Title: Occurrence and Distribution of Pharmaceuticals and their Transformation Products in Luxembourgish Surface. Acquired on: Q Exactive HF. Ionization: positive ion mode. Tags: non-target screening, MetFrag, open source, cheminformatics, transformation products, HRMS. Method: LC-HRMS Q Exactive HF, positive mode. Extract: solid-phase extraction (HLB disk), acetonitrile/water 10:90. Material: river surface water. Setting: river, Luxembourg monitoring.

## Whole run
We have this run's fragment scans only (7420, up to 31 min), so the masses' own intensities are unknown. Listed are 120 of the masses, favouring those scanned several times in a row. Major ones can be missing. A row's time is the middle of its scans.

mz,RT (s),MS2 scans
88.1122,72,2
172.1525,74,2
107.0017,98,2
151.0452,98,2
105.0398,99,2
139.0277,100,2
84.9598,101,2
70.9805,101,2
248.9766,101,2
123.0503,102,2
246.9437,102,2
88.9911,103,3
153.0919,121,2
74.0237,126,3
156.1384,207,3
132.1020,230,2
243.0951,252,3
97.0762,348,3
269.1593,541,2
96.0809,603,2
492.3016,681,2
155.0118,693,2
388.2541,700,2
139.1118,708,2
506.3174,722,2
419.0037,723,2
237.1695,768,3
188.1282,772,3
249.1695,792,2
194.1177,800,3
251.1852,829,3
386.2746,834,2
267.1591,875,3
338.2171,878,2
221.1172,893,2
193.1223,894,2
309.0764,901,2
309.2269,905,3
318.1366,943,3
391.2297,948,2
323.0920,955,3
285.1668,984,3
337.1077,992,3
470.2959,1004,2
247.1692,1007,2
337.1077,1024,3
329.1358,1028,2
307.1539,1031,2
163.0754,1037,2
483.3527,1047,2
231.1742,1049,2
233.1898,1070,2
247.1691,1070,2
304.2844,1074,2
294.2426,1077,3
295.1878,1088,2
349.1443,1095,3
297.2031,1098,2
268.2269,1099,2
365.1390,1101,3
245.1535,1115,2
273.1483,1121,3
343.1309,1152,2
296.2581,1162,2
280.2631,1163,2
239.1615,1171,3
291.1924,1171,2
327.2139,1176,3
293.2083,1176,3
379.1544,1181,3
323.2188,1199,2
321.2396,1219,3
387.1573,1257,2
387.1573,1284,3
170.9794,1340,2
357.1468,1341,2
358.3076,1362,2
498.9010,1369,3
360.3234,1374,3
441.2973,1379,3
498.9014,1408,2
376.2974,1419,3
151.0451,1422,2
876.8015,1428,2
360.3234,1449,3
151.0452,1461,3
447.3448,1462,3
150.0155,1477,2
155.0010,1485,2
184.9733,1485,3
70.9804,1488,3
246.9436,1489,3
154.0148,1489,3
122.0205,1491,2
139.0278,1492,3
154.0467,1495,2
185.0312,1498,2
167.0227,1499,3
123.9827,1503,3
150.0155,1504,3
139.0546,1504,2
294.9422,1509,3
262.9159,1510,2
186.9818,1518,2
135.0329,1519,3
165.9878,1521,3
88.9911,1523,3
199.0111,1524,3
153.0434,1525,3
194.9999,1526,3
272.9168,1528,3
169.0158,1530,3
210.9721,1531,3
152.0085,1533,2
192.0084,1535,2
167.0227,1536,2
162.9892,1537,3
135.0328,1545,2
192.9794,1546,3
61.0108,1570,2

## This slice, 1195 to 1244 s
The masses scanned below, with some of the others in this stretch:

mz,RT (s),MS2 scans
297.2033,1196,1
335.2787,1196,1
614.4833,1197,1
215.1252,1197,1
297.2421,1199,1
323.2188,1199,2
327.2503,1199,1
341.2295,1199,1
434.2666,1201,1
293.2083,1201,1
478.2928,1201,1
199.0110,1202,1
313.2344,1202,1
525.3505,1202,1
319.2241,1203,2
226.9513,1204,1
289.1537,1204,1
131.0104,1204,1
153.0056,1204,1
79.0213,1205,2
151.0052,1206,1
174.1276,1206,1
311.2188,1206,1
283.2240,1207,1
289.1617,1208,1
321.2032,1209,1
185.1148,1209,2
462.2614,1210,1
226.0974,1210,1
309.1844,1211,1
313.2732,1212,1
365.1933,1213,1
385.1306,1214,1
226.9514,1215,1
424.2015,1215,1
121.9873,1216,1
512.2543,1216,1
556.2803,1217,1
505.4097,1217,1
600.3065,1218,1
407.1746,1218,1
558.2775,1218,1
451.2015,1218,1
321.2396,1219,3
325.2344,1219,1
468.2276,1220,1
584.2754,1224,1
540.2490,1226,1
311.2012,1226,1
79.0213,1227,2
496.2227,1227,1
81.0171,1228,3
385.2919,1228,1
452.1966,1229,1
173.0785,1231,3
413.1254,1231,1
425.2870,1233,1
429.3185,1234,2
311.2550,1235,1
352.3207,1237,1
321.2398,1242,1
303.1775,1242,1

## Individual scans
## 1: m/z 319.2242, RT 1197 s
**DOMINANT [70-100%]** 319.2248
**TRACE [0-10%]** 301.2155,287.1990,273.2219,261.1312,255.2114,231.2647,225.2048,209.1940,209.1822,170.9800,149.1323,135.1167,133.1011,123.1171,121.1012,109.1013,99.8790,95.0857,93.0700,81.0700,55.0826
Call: Losses from the precursor: CH4O to 287.1990. Tentative composition C18H32NaO3+. This scan alone may not settle the call.

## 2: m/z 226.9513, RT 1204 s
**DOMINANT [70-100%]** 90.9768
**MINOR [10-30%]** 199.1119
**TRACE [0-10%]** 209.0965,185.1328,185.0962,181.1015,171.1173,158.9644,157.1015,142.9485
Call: Reads as salt cluster ion. (p = 0.97)

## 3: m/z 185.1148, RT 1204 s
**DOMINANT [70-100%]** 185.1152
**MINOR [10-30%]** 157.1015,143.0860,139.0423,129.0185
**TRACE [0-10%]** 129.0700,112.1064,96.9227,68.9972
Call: Formula: undetermined. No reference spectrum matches.

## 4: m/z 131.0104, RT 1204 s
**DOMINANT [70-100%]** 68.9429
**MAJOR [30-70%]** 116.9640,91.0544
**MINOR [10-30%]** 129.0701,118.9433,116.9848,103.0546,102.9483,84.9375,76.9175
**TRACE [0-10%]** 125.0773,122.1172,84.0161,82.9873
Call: Reads as inorganic or metal-containing ion. This scan alone may not settle the call. (p = 0.76)

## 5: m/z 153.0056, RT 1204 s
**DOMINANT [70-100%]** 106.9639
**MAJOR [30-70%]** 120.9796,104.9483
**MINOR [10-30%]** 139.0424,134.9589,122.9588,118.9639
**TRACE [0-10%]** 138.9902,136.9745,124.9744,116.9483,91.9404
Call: Reads as inorganic or metal-containing ion. (p = 0.80)

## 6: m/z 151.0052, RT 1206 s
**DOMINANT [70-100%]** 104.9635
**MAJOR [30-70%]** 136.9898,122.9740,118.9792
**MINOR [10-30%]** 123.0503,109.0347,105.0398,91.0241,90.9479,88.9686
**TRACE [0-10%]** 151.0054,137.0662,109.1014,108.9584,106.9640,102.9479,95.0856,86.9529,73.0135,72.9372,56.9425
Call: Probably not a sample metabolite as such: iron adduct ion, FeC3H11O3+. (p = 0.97)

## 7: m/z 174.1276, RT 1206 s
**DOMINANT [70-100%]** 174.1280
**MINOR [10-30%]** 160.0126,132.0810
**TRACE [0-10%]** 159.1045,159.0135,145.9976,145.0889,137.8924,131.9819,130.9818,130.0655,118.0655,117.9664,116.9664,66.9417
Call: Losses from the precursor: C3H6 to 132.0810, C4H8 to 118.0655. Ion C12H16N+, likely [M+H]+ of C12H15N; structure open. This scan alone may not settle the call. (p = 0.70).
Candidates for C12H15N [M+H]+, with the chance of each:
  2,2,4-Trimethyl-1,2-dihydroquinoline, CC1=CC(C)(C)Nc2ccccc21, p=0.20
  something else, p=0.80

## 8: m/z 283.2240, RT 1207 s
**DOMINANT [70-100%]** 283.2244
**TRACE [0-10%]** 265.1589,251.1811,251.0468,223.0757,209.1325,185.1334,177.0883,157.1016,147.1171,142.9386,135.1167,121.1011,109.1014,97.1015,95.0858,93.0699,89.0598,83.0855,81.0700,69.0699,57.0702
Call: Low-mass fragments fit 89.0598 C4H9O2+, 83.0855 C6H11+, 81.0700 C6H9+, 69.0699 C5H9+, 57.0702 C4H9+. Formula: undetermined. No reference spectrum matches.

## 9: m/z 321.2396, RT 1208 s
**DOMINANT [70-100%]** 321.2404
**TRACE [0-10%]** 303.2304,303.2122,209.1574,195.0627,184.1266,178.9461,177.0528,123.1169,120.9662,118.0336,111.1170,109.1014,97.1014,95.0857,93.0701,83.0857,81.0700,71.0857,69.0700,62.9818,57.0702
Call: Losses from the precursor: H2O to 303.2304. Tentative composition C18H34NaO3+. The call may need more than this one scan. (p = 0.60)

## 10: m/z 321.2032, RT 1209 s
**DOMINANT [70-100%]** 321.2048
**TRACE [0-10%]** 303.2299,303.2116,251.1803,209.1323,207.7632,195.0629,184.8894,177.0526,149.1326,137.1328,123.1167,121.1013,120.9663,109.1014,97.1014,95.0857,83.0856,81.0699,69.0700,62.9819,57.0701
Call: Low-mass fragments fit 109.1014 C8H13+, 97.1014 C7H13+, 95.0857 C7H11+, 83.0856 C6H11+, 69.0700 C5H9+. Formula: undetermined. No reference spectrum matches.

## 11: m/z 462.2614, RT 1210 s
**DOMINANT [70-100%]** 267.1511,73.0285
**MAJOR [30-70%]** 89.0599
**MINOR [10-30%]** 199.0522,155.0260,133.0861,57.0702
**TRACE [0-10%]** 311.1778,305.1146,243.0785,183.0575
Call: Tentative composition C23H41ClNO6+. (p = 0.58).
Candidates for C23H37ClO6 [M+NH4]+, with the chance of each:
  CC(C)(C)CC(C)(C)c1ccc(OCCOCCOCCOCCOC=O)c(Cl)c1 (in silico), p=0.19
  something else, p=0.81

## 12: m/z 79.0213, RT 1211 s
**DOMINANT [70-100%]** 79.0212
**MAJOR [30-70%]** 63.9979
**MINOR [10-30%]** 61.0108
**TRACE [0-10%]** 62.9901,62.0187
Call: Losses from the precursor: H2O to 61.0108. C2H6OS, seen as [M+H]+; assigned to Dimethyl sulfoxide, C[S+](C)[O-]. (p = 0.90).
Candidates for C2H6OS [M+H]+, with the chance of each:
  Dimethyl sulfoxide, C[S+](C)[O-], p=0.90
  something else, p=0.10

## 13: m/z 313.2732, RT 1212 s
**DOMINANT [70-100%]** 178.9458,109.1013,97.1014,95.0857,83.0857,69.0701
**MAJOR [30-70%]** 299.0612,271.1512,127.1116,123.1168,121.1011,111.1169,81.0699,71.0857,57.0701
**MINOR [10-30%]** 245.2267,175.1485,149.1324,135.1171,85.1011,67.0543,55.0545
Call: Ion C19H37O3+, likely [M+H]+ of C19H36O3; structure open. (p = 0.76) Likely class: Fatty Acyls.

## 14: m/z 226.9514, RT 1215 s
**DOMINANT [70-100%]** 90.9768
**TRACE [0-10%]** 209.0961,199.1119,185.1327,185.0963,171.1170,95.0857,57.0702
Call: Reads as salt cluster ion. (p = 0.97)

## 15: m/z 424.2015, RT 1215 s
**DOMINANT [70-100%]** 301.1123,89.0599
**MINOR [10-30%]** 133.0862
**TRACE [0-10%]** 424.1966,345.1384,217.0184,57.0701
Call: Ion C20H36Cl2NO4+, likely [M+NH4]+ of C20H32Cl2O4; structure open. Some main peaks are unassigned, so the spectrum may be mixed.

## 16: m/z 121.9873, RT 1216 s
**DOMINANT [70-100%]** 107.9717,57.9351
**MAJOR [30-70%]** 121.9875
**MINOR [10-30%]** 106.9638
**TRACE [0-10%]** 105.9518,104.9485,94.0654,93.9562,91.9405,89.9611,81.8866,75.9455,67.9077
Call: Reads as inorganic or metal-containing ion. (p = 0.80)

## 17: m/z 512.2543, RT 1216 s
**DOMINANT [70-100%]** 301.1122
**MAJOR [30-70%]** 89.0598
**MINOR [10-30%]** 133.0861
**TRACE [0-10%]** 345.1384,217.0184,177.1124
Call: Low-mass fragments fit 133.0861 C6H13O3+, 89.0598 C4H9O2+. Formula: undetermined. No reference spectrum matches.

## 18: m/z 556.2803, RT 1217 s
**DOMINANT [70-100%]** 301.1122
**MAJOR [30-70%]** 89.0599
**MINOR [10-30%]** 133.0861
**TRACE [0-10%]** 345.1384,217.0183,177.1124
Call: Low-mass fragments fit 133.0861 C6H13O3+, 89.0599 C4H9O2+. Formula: undetermined. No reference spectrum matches.

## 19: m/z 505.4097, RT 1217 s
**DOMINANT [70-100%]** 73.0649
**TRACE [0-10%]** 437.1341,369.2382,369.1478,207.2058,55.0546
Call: Low-mass fragments fit 73.0649 C4H9O+, 55.0546 C4H7+. Candidate ion formulas, none certain: C28H57O7+ 0.61. The first would be C28H56O7 as [M+H]+. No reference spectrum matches.

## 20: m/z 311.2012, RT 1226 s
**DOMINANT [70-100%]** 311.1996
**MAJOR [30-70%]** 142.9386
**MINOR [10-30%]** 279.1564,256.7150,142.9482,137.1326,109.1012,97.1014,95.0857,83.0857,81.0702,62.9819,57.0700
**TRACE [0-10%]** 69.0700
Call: Low-mass fragments fit 109.1012 C8H13+, 97.1014 C7H13+, 95.0857 C7H11+, 81.0702 C6H9+, 57.0700 C4H9+. Formula: undetermined. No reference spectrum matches.

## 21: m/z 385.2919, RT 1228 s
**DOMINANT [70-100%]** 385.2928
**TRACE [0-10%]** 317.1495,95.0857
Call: [M+Na]+ of C20H42O5; probably 3,6,9,12-Tetraoxatetracosan-1-ol, CCCCCCCCCCCCOCCOCCOCCOCCO or a near isomer. (p = 0.83) Likely class: Organooxygen compounds. Another ion of the same compound would help confirm this.

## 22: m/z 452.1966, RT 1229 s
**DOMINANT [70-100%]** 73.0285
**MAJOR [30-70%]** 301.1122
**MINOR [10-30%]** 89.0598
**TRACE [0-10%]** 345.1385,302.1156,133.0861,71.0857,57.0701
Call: Low-mass fragments fit 133.0861 C6H13O3+, 89.0598 C4H9O2+, 73.0285 C3H5O2+, 57.0701 C4H9+. Candidate ion formulas, none certain: C19H36NO7P2+ 0.67. The first would be C19H35NO7P2 as [M+H]+. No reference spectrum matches.

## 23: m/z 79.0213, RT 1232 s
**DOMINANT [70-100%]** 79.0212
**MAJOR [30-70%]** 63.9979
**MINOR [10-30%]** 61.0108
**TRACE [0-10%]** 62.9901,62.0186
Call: Losses from the precursor: H2O to 61.0108. C2H6OS, seen as [M+H]+; assigned to Dimethyl sulfoxide, C[S+](C)[O-]. (p = 0.90).
Candidates for C2H6OS [M+H]+, with the chance of each:
  Dimethyl sulfoxide, C[S+](C)[O-], p=0.90
  something else, p=0.10

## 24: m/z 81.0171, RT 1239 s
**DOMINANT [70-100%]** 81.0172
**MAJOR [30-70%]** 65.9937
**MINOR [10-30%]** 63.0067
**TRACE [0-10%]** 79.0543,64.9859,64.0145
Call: Losses from the precursor: H2O to 63.0067. Formula: undetermined. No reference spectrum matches.

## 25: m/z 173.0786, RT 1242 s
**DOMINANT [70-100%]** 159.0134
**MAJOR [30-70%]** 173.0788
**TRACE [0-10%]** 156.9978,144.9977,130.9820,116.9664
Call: Tentative composition C6H14NaO4+. Another ion of the same compound would help confirm this. Some main peaks are unassigned, so the spectrum may be mixed.

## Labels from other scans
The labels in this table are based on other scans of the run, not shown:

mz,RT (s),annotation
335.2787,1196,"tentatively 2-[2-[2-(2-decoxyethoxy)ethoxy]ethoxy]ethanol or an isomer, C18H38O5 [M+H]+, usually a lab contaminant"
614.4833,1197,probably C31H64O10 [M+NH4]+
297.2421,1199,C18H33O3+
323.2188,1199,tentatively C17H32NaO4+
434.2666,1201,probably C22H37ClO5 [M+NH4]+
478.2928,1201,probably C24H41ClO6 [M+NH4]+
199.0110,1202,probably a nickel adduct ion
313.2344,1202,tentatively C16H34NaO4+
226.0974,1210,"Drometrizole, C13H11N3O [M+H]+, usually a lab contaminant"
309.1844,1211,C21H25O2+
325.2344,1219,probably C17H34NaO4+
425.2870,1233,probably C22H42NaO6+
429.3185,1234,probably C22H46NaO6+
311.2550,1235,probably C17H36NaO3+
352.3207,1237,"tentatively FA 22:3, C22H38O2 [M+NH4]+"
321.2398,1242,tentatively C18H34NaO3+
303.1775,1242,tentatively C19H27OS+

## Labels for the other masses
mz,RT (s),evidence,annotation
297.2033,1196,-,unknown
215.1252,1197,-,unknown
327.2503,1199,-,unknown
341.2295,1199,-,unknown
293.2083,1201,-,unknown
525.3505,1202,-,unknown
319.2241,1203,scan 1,tentatively C18H32NaO3+
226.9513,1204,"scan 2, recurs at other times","probably a salt cluster ion (perhaps background, or a peak's tail)"
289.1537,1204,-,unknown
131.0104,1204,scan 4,probably an inorganic or metal-containing ion
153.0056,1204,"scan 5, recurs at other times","probably an inorganic or metal-containing ion (perhaps background, or a peak's tail)"
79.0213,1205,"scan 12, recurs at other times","Dimethyl sulfoxide, C2H6OS [M+H]+, usually a lab contaminant (perhaps background, or a peak's tail)"
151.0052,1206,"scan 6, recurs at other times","probably an iron adduct ion (perhaps background, or a peak's tail)"
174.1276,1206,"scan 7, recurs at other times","probably C12H15N [M+H]+ (perhaps background, or a peak's tail)"
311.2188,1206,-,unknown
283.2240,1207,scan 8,unknown
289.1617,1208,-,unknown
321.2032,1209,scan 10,unknown
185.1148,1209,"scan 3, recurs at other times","unknown (perhaps background, or a peak's tail)"
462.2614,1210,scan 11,tentatively C23H41ClNO6+
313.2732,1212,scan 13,probably C19H36O3 [M+H]+
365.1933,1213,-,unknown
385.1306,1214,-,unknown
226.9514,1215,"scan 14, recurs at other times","probably a salt cluster ion (perhaps background, or a peak's tail)"
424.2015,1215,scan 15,"probably C20H32Cl2O4 [M+NH4]+ (the spectrum may be mixed), in a PEG-type series, so probably a contaminant"
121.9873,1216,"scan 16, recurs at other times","probably an inorganic or metal-containing ion (perhaps background, or a peak's tail)"
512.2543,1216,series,"probably a PEG-type polymer or detergent, one of a series 44.026 Da apart in neutral mass"
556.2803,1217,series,"probably a PEG-type polymer or detergent, one of a series 44.026 Da apart in neutral mass"
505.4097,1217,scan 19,unknown
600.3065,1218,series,"probably a PEG-type polymer or detergent, one of a series 44.026 Da apart in neutral mass"
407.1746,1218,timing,"probably [M+H]+ of the molecule that gives 424.2015 (C20H32Cl2O4), in a PEG-type series, so probably a contaminant"
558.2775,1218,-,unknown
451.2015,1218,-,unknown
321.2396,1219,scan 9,tentatively C18H34NaO3+
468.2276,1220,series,"probably a PEG-type polymer or detergent, one of a series 44.026 Da apart in neutral mass"
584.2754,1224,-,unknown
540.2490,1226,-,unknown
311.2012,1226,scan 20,unknown
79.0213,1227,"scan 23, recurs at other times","Dimethyl sulfoxide, C2H6OS [M+H]+, usually a lab contaminant (perhaps background, or a peak's tail)"
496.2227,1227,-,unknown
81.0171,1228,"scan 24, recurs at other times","unknown (perhaps background, or a peak's tail)"
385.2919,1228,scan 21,"likely 3,6,9,12-Tetraoxatetracosan-1-ol or an isomer, C20H42O5 [M+Na]+, usually a lab contaminant"
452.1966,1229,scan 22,unknown
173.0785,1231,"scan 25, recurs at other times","tentatively C6H14NaO4+ (the spectrum may be mixed) (perhaps background, or a peak's tail)"
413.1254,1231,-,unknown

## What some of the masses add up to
- At 1215 s, 2 masses probably come from one molecule, C20H32Cl2O4, in a PEG-type series, so probably a contaminant: 424.2015 [M+NH4]+ and 407.1746 [M+H]+.